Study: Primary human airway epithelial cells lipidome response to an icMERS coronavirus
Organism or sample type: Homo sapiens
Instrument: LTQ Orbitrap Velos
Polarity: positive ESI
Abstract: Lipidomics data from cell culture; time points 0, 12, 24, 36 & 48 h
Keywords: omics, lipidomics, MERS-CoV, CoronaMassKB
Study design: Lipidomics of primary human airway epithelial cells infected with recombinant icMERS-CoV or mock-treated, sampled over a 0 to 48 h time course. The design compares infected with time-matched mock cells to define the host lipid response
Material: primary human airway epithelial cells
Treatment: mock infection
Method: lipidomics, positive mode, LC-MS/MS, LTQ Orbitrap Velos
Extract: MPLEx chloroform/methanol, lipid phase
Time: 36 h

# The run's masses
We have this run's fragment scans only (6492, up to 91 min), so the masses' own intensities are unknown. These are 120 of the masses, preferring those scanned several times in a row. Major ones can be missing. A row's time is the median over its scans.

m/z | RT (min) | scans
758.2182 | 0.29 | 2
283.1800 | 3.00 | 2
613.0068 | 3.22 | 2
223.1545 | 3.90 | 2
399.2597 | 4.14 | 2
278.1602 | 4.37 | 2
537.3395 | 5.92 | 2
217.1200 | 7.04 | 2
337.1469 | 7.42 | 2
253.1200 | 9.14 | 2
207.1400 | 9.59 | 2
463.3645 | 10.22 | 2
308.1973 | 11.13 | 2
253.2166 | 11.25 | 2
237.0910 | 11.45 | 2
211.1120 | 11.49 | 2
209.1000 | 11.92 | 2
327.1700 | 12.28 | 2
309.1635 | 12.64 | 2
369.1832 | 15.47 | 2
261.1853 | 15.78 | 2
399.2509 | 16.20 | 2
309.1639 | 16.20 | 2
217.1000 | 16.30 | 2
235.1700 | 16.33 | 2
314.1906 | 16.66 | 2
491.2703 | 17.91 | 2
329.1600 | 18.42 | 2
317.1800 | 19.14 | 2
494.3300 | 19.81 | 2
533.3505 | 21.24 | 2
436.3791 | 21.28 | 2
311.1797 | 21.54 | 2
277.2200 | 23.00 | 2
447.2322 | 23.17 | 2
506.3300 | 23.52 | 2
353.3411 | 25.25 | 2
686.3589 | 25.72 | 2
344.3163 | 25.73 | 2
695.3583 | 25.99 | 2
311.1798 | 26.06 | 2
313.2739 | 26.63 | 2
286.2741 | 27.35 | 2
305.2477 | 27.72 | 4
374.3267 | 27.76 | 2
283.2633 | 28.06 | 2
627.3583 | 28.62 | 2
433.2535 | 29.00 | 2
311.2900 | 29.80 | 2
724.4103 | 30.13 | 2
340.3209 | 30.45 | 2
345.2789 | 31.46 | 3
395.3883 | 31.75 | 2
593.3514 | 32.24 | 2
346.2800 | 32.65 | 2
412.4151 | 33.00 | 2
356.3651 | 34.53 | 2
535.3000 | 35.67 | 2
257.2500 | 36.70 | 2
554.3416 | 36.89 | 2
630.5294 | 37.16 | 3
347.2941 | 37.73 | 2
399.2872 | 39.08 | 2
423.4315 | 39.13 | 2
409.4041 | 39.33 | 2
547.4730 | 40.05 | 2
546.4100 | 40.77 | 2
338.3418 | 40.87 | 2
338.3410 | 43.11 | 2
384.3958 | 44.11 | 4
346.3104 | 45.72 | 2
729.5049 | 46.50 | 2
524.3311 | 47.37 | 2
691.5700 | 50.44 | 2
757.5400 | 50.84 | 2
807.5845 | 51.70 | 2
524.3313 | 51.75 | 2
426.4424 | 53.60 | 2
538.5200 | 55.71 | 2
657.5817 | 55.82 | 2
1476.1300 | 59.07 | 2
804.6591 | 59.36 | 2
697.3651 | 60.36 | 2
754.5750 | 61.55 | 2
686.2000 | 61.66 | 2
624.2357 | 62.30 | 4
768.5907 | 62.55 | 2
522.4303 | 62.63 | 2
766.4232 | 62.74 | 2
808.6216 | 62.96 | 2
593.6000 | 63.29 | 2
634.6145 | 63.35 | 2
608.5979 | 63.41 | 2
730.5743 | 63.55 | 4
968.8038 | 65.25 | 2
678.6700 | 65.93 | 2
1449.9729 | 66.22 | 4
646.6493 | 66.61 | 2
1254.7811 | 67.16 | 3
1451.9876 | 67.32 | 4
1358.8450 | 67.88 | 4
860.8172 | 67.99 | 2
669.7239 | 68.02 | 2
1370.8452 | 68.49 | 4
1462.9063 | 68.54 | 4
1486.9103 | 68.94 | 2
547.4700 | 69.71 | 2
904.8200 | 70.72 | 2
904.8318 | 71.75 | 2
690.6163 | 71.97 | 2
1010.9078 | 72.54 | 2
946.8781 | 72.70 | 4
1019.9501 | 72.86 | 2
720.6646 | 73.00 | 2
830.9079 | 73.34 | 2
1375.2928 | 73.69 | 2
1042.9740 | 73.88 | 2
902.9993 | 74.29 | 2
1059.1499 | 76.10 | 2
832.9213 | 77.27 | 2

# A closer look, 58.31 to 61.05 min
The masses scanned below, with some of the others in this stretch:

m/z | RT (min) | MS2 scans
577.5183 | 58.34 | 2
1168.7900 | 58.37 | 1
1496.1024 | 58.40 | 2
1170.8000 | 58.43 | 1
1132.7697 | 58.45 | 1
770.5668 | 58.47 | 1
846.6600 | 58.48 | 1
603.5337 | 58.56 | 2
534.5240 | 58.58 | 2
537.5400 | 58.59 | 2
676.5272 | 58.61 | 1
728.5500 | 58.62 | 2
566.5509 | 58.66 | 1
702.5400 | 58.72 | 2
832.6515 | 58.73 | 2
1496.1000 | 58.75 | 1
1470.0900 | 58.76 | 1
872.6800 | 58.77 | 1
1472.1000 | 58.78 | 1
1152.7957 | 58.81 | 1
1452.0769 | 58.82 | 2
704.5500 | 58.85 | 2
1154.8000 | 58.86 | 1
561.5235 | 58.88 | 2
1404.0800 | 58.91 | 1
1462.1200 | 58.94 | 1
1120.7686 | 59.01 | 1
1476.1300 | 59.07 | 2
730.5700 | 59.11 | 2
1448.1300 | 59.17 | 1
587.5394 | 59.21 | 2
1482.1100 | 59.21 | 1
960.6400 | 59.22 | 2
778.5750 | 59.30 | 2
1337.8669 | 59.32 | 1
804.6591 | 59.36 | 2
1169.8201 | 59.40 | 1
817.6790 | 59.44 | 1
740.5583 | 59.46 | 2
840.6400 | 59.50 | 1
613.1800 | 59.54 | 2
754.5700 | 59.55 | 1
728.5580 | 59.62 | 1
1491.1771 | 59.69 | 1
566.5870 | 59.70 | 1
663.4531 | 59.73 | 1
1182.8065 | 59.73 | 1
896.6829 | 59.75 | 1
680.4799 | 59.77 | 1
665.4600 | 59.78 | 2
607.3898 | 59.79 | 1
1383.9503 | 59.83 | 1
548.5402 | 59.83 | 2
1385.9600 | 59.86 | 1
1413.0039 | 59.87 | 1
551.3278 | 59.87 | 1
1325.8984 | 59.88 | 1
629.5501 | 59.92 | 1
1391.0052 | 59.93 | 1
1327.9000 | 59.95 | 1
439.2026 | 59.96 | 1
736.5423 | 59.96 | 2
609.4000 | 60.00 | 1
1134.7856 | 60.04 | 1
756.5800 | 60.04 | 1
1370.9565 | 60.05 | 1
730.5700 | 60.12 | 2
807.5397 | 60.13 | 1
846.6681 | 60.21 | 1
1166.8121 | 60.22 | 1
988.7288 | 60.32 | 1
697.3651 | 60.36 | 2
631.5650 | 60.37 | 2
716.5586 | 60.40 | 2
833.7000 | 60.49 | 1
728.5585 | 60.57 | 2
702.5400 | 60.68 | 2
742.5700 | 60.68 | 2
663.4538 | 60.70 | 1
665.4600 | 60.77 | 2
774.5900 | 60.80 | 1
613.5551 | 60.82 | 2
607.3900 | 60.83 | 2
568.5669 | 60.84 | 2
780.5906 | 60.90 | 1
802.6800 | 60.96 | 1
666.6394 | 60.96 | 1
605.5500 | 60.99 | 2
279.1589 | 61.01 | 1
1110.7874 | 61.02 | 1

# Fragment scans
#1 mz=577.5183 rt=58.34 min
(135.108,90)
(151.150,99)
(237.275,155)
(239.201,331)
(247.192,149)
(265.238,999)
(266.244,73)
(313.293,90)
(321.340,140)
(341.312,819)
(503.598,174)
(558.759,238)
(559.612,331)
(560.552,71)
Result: Ion formula C37H69O4+; adduct and structure open. This scan alone may not settle the call.

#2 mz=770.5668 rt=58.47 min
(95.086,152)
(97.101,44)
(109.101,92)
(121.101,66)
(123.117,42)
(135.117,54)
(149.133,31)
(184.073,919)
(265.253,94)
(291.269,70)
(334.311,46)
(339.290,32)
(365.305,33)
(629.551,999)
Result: Ion formula C43H81NO8P+; adduct and structure open. (p = 1.00). Likely class: Glycerophospholipids.
Peaks:
  629.551 C41H73O4+ loss of C2H8NO4P
  334.311 C22H40NO+
  291.269 C20H35O+
  265.253 C18H33O+
  184.073 C5H15NO4P+
  135.117 C10H15+
  123.117 C9H15+
  121.101 C9H13+
  109.101 C8H13+
  97.101 C7H13+
  95.086 C7H11+

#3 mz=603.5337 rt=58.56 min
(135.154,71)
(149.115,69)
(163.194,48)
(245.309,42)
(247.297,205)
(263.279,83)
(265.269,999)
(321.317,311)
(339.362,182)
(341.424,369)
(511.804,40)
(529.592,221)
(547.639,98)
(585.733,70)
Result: Ion formula probably C39H71O4+.

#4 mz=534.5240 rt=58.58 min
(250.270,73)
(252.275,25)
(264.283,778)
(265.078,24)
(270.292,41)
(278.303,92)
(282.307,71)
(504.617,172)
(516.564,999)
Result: Ion formula C35H68NO2+; adduct and structure open. This scan alone may not settle the call. Much of the strong signal is not assigned to this ion.

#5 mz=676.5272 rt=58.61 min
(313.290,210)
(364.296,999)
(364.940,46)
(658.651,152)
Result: Ion formula probably C37H75NO7P+. (p = 0.83).
Peaks:
  364.296 C19H43NO3P+
  313.290 C23H37+

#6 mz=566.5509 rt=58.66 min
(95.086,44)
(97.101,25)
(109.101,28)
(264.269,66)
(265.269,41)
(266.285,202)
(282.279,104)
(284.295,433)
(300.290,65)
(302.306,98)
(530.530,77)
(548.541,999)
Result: Ion C36H72NO3+, likely [M+H]+ of C36H71NO3; structure open. (p = 0.97).
Peaks:
  548.541 C36H70NO2+ loss of H2O
  530.530 C36H68NO+ loss of 2 H2O
  302.306 C18H40NO2+
  300.290 C18H38NO2+
  284.295 C18H38NO+
  282.279 C18H36NO+
  266.285 C18H36N+
  264.269 C18H34N+
  95.086 C7H11+

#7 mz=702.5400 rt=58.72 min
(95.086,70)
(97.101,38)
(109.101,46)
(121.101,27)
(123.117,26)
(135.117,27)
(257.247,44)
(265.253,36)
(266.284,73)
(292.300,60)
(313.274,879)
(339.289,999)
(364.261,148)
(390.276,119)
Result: Ion formula C39H77NO7P+; adduct and structure open. (p = 0.99).
Peaks:
  390.276 C20H41NO4P+
  364.261 C18H39NO4P+
  339.289 C21H39O3+
  313.274 C19H37O3+
  292.300 C20H38N+
  266.284 C18H36N+
  257.247 C16H33O2+
  109.101 C8H13+
  95.086 C7H11+

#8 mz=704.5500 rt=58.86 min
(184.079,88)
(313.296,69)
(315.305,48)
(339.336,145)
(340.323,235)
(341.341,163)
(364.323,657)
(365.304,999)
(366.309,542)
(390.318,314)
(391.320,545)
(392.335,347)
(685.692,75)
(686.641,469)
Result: Ion formula probably C39H77NO7P+. The selected precursor is its M+2 isotope peak. (p = 0.61)

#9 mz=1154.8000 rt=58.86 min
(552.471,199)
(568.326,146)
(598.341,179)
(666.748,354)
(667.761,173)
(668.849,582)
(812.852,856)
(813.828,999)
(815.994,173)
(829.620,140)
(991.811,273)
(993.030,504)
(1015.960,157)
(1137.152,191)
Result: Ion formula probably C54H104N15O12+.

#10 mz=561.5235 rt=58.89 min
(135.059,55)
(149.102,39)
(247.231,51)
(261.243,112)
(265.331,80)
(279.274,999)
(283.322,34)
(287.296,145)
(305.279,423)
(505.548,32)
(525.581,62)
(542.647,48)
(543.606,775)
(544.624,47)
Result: Ion formula probably C37H69O3+. This scan alone may not settle the call. Much of the strong signal is not assigned to this ion.

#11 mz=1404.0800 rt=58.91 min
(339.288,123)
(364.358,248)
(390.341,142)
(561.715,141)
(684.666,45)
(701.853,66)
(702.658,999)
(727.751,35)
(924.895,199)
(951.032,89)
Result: Ion formula probably C78H153N2O14P2+. This ion alone may not settle the call. Much of the strong signal is not assigned to this ion.

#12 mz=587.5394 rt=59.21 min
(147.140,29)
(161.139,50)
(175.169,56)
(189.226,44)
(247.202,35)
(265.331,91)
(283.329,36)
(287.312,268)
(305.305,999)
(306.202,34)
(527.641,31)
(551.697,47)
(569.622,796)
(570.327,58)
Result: Ion formula probably C39H71O3+. This scan alone may not settle the call. Much of the strong signal is not assigned to this ion.

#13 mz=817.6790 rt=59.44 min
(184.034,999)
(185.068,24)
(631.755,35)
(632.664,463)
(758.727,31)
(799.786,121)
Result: Ion formula probably C46H94N2O7P+. This scan alone may not settle the call.

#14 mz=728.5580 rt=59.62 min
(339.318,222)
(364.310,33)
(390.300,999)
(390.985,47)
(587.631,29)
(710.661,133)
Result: Tentatively the lipid PE 36:1 (C41H80NO8P, [M+H-H2O]+). This scan alone may not settle the call. (p = 0.66).
Peaks:
  390.300 C24H40NO3+

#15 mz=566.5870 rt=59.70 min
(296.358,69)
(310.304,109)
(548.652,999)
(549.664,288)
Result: Ion formula C37H76NO2+; adduct and structure open. This scan alone may not settle the call.

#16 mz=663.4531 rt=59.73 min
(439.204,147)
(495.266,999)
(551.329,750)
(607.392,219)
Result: [M+H]+ of C42H63O4P, probably Tris(2,4-di-tert-butylphenyl)phosphate, CC(C)(C)c1ccc(OP(=O)(Oc2ccc(C(C)(C)C)cc2C(C)(C)C)Oc2ccc(C(C)(C)C)cc2C(C)(C)C)c(C(C)(C)C)c1. (p = 0.80).
Peaks:
  607.392 C38H56O4P+ loss of C4H8
  551.329 C34H48O4P+ loss of C8H16
  495.266 C30H40O4P+ loss of C12H24
  439.204 C26H32O4P+
Possible structures for C42H63O4P [M+H]+ (probability):
  Tris(2,4-di-tert-butylphenyl)phosphate, CC(C)(C)c1ccc(OP(=O)(Oc2ccc(C(C)(C)C)cc2C(C)(C)C)Oc2ccc(C(C)(C)C)cc2C(C)(C)C)c(C(C)(C)C)c1 0.80
  tris(3,5-ditert-butylphenyl) phosphate, CC(C)(C)c1cc(OP(=O)(Oc2cc(C(C)(C)C)cc(C(C)(C)C)c2)Oc2cc(C(C)(C)C)cc(C(C)(C)C)c2)cc(C(C)(C)C)c1 0.04
  not listed 0.16

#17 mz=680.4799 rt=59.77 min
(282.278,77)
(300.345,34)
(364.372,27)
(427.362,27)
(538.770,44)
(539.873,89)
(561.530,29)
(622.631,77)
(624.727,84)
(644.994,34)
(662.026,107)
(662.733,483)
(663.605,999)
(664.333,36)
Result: Ion formula probably C42H67NO4P+. This ion alone may not settle the call. Much of the strong signal is not assigned to this ion.

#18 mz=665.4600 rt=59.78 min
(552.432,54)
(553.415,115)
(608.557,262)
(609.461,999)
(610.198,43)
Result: Ion formula C42H64O4P+; adduct and structure open. The selected precursor is its M+2 isotope peak.

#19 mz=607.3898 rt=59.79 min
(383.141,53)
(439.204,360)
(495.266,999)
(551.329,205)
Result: Ion C38H56O4P+, likely [M+H]+ of C38H55O4P; structure open. (p = 0.88).
Peaks:
  551.329 C34H48O4P+ loss of C4H8
  495.266 C30H40O4P+ loss of C8H16
  439.204 C26H32O4P+ loss of C12H24
  383.141 C22H24O4P+
Possible structures for C38H55O4P [M+H]+ (probability):
  CC(C)(C)c1ccc(OP(=O)(Oc2ccc(C(C)(C)C)cc2C(C)(C)C)Oc2ccc(C(C)(C)C)cc2C(C)(C)C)cc1 (in silico) 0.16
  (2-tert-butylphenyl) bis(2,4-ditert-butylphenyl) phosphate, CC(C)(C)c1ccc(OP(=O)(Oc2ccccc2C(C)(C)C)Oc2ccc(C(C)(C)C)cc2C(C)(C)C)c(C(C)(C)C)c1 0.04
  not listed 0.80

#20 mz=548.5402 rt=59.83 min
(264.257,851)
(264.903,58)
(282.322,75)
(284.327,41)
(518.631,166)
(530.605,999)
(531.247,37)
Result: Ion formula C36H70NO2+; adduct and structure open. This scan alone may not settle the call. Much of the strong signal is not assigned to this ion.

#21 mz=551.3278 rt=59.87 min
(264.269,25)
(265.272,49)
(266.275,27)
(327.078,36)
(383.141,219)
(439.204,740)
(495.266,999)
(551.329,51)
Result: [M+H]+ of C34H47O4P; best candidate, uncertain: bis(2,4-ditert-butylphenyl) phenyl phosphate, CC(C)(C)c1ccc(OP(=O)(Oc2ccccc2)Oc2ccc(C(C)(C)C)cc2C(C)(C)C)c(C(C)(C)C)c1. (p = 0.55).
Peaks:
  551.329 C34H48O4P+ (precursor)
  495.266 C30H40O4P+ loss of C4H8
  439.204 C26H32O4P+ loss of C8H16
  383.141 C22H24O4P+ loss of C12H24
Possible structures for C34H47O4P [M+H]+ (probability):
  bis(2,4-ditert-butylphenyl) phenyl phosphate, CC(C)(C)c1ccc(OP(=O)(Oc2ccccc2)Oc2ccc(C(C)(C)C)cc2C(C)(C)C)c(C(C)(C)C)c1 0.55
  not listed 0.45

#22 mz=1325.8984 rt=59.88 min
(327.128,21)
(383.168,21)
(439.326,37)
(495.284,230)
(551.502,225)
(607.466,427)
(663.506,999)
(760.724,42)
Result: Ion formula probably C84H127O8P2+. This ion alone may not settle the call. Much of the strong signal is not assigned to this ion.

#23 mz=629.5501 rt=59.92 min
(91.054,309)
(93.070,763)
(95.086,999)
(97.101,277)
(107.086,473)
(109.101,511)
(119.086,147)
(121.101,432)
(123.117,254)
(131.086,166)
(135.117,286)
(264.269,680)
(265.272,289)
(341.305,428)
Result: By mass alone: 135.117 C10H15+, 131.086 C10H11+, 123.117 C9H15+, 121.101 C9H13+, 119.086 C9H11+, 109.101 C8H13+, 107.086 C8H11+, 97.101 C7H13+, 95.086 C7H11+, 93.070 C7H9+, 91.054 C7H7+. Commonly read as 91.054 (benzyl or tropylium), though other structures fit. No formula scored well. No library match.

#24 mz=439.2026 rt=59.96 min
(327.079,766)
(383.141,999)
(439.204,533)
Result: Ion C26H32O4P+, likely [M+H]+ of C26H31O4P; structure open. (p = 0.78).
Peaks:
  439.204 C26H32O4P+ (precursor)
  383.141 C22H24O4P+ loss of C4H8
  327.079 C18H16O4P+ loss of C8H16

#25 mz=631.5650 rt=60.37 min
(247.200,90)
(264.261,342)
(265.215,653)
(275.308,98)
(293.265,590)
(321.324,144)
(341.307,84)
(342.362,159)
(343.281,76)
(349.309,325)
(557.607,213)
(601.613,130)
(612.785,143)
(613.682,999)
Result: Ion formula C41H75O4+; adduct and structure open. This scan alone may not settle the call.

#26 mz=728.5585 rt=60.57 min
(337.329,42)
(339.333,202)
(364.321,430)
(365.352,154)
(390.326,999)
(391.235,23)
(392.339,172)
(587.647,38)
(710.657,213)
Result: Ion C41H79NO7P+, likely [M+H]+ of C41H78NO7P; structure open. (p = 0.93). Likely class: Glycerophospholipids. This scan alone may not settle the call.
Peaks:
  364.321 C23H42NO2+

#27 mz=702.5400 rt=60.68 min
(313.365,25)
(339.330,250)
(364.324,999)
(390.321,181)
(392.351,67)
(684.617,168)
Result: Ion formula C39H77NO7P+; adduct and structure open. This scan alone may not settle the call.

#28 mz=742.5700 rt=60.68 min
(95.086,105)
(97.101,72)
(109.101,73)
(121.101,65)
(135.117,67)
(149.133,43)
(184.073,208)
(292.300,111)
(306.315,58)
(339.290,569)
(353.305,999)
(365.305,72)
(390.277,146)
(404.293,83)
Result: Ion formula probably C42H81NO7P+.
Peaks:
  404.293 C21H43NO4P+
  390.277 C20H41NO4P+
  365.305 C23H41O3+
  353.305 C22H41O3+
  339.290 C21H39O3+
  306.315 C21H40N+
  292.300 C20H38N+
  184.073 C5H15NO4P+
  149.133 C11H17+
  135.117 C10H15+
  121.101 C9H13+
  109.101 C8H13+
  97.101 C7H13+
  95.086 C7H11+

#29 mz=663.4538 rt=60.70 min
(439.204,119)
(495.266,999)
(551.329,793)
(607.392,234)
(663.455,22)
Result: [M+H]+ of C42H63O4P, probably Tris(2,4-di-tert-butylphenyl)phosphate, CC(C)(C)c1ccc(OP(=O)(Oc2ccc(C(C)(C)C)cc2C(C)(C)C)Oc2ccc(C(C)(C)C)cc2C(C)(C)C)c(C(C)(C)C)c1. (p = 0.80).
Peaks:
  663.455 C42H64O4P+ (precursor)
  607.392 C38H56O4P+ loss of C4H8
  551.329 C34H48O4P+ loss of C8H16
  495.266 C30H40O4P+ loss of C12H24
  439.204 C26H32O4P+
Possible structures for C42H63O4P [M+H]+ (probability):
  Tris(2,4-di-tert-butylphenyl)phosphate, CC(C)(C)c1ccc(OP(=O)(Oc2ccc(C(C)(C)C)cc2C(C)(C)C)Oc2ccc(C(C)(C)C)cc2C(C)(C)C)c(C(C)(C)C)c1 0.80
  tris(3,5-ditert-butylphenyl) phosphate, CC(C)(C)c1cc(OP(=O)(Oc2cc(C(C)(C)C)cc(C(C)(C)C)c2)Oc2cc(C(C)(C)C)cc(C(C)(C)C)c2)cc(C(C)(C)C)c1 0.04
  not listed 0.16

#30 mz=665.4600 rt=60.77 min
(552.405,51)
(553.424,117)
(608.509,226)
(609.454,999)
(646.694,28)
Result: Ion formula probably C42H64O4P+. The selected precursor is its M+2 isotope peak.

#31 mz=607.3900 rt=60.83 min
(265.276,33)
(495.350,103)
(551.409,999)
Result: Ion formula probably C38H56O4P+. This scan alone may not settle the call.

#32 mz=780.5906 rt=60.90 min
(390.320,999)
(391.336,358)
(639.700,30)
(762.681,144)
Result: Ion formula probably C45H83NO7P+.

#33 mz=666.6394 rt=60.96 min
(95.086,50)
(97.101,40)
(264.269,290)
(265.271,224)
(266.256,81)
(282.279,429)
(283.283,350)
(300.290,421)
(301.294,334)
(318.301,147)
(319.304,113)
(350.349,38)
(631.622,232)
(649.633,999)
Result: Ion formula C42H84NO4+; adduct and structure open.

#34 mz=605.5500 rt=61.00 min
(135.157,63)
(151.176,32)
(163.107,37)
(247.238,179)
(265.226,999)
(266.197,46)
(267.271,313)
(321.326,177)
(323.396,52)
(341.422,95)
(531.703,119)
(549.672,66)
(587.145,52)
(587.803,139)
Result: Ion formula probably C39H73O4+.

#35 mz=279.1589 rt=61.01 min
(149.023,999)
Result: Ion C16H23O4+, likely [M+H]+ of C16H22O4; structure open. (p = 0.99).
Peaks:
  149.023 C8H5O3+ loss of C8H18O

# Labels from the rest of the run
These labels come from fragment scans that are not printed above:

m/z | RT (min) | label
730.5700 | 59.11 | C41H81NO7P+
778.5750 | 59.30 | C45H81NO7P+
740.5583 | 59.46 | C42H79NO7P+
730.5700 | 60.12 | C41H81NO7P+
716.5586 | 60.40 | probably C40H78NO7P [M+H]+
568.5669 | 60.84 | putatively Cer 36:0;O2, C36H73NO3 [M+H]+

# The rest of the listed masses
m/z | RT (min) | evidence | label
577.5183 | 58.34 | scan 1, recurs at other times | probably C37H69O4+ (perhaps background, or a peak's tail)
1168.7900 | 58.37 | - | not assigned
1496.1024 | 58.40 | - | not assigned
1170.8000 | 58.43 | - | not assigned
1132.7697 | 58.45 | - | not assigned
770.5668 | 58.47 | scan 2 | C43H81NO8P+
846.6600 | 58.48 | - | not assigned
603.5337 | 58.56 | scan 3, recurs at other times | tentatively C39H71O4+ (perhaps background, or a peak's tail)
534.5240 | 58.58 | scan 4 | probably C35H68NO2+ (the spectrum may be mixed)
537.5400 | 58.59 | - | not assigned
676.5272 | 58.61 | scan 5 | tentatively C37H75NO7P+
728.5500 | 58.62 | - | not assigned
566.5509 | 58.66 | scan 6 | probably C36H71NO3 [M+H]+
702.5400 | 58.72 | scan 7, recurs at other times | C39H77NO7P+ (perhaps background, or a peak's tail)
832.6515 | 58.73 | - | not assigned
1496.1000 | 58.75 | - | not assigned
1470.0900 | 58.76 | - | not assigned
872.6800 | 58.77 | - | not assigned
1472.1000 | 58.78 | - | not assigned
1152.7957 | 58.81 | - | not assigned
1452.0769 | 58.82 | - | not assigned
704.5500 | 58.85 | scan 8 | perhaps an isotope peak of C39H77NO7P+
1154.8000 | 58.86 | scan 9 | tentatively C54H104N15O12+
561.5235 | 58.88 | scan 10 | tentatively C37H69O3+ (the spectrum may be mixed)
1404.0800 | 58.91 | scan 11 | tentatively C78H153N2O14P2+ (the spectrum may be mixed)
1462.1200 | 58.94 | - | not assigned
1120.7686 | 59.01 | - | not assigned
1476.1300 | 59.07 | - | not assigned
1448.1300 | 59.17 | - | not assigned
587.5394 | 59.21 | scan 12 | tentatively C39H71O3+ (the spectrum may be mixed)
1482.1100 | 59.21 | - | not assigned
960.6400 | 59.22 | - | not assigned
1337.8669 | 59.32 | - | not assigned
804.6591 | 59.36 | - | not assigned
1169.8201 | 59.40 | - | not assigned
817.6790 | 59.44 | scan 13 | tentatively C46H94N2O7P+
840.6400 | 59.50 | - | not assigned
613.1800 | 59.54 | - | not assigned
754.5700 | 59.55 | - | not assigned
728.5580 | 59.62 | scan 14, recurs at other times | tentatively PE 36:1, C41H80NO8P [M+H-H2O]+ (perhaps background, or a peak's tail)
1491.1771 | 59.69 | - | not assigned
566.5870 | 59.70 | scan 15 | probably C37H76NO2+
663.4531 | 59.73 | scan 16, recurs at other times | likely Tris(2,4-di-tert-butylphenyl)phosphate, C42H63O4P [M+H]+, usually a lab contaminant (perhaps background, or a peak's tail)
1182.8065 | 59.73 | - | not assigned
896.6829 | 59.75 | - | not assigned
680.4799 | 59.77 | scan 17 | tentatively C42H67NO4P+ (the spectrum may be mixed)
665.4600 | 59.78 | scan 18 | perhaps an isotope peak of C42H64O4P+
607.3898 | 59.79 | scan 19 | probably C38H55O4P [M+H]+
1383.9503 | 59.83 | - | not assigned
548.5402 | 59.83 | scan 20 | probably C36H70NO2+ (the spectrum may be mixed)
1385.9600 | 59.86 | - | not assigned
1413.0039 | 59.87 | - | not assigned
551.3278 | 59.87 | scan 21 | tentatively bis(2,4-ditert-butylphenyl) phenyl phosphate, C34H47O4P [M+H]+, usually a lab contaminant
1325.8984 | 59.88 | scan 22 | tentatively C84H127O8P2+ (the spectrum may be mixed)
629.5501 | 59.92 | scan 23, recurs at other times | not assigned (perhaps background, or a peak's tail)
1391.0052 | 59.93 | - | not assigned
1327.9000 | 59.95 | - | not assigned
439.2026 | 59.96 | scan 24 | probably C26H31O4P [M+H]+
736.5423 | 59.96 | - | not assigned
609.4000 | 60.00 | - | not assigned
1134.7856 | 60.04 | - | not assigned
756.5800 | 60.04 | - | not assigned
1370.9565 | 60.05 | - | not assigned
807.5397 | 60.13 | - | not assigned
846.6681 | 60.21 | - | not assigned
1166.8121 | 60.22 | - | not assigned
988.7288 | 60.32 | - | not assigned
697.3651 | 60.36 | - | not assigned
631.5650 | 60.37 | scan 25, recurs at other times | probably C41H75O4+ (perhaps background, or a peak's tail)
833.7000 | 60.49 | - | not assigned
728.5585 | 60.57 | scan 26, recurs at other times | probably C41H78NO7P [M+H]+ (perhaps background, or a peak's tail)
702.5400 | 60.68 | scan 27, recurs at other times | probably C39H77NO7P+ (perhaps background, or a peak's tail)
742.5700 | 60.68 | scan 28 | tentatively C42H81NO7P+
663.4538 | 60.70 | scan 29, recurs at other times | likely Tris(2,4-di-tert-butylphenyl)phosphate, C42H63O4P [M+H]+, usually a lab contaminant (perhaps background, or a peak's tail)
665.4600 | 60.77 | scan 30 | perhaps an isotope peak of C42H64O4P+
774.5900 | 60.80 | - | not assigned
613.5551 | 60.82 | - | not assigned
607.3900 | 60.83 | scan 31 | tentatively C38H56O4P+
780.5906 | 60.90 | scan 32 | tentatively C45H83NO7P+
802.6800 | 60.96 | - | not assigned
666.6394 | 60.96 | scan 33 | probably C42H84NO4+
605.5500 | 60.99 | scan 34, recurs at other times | tentatively C39H73O4+ (perhaps background, or a peak's tail)
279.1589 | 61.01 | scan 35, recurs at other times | probably C16H22O4 [M+H]+ (perhaps background, or a peak's tail)
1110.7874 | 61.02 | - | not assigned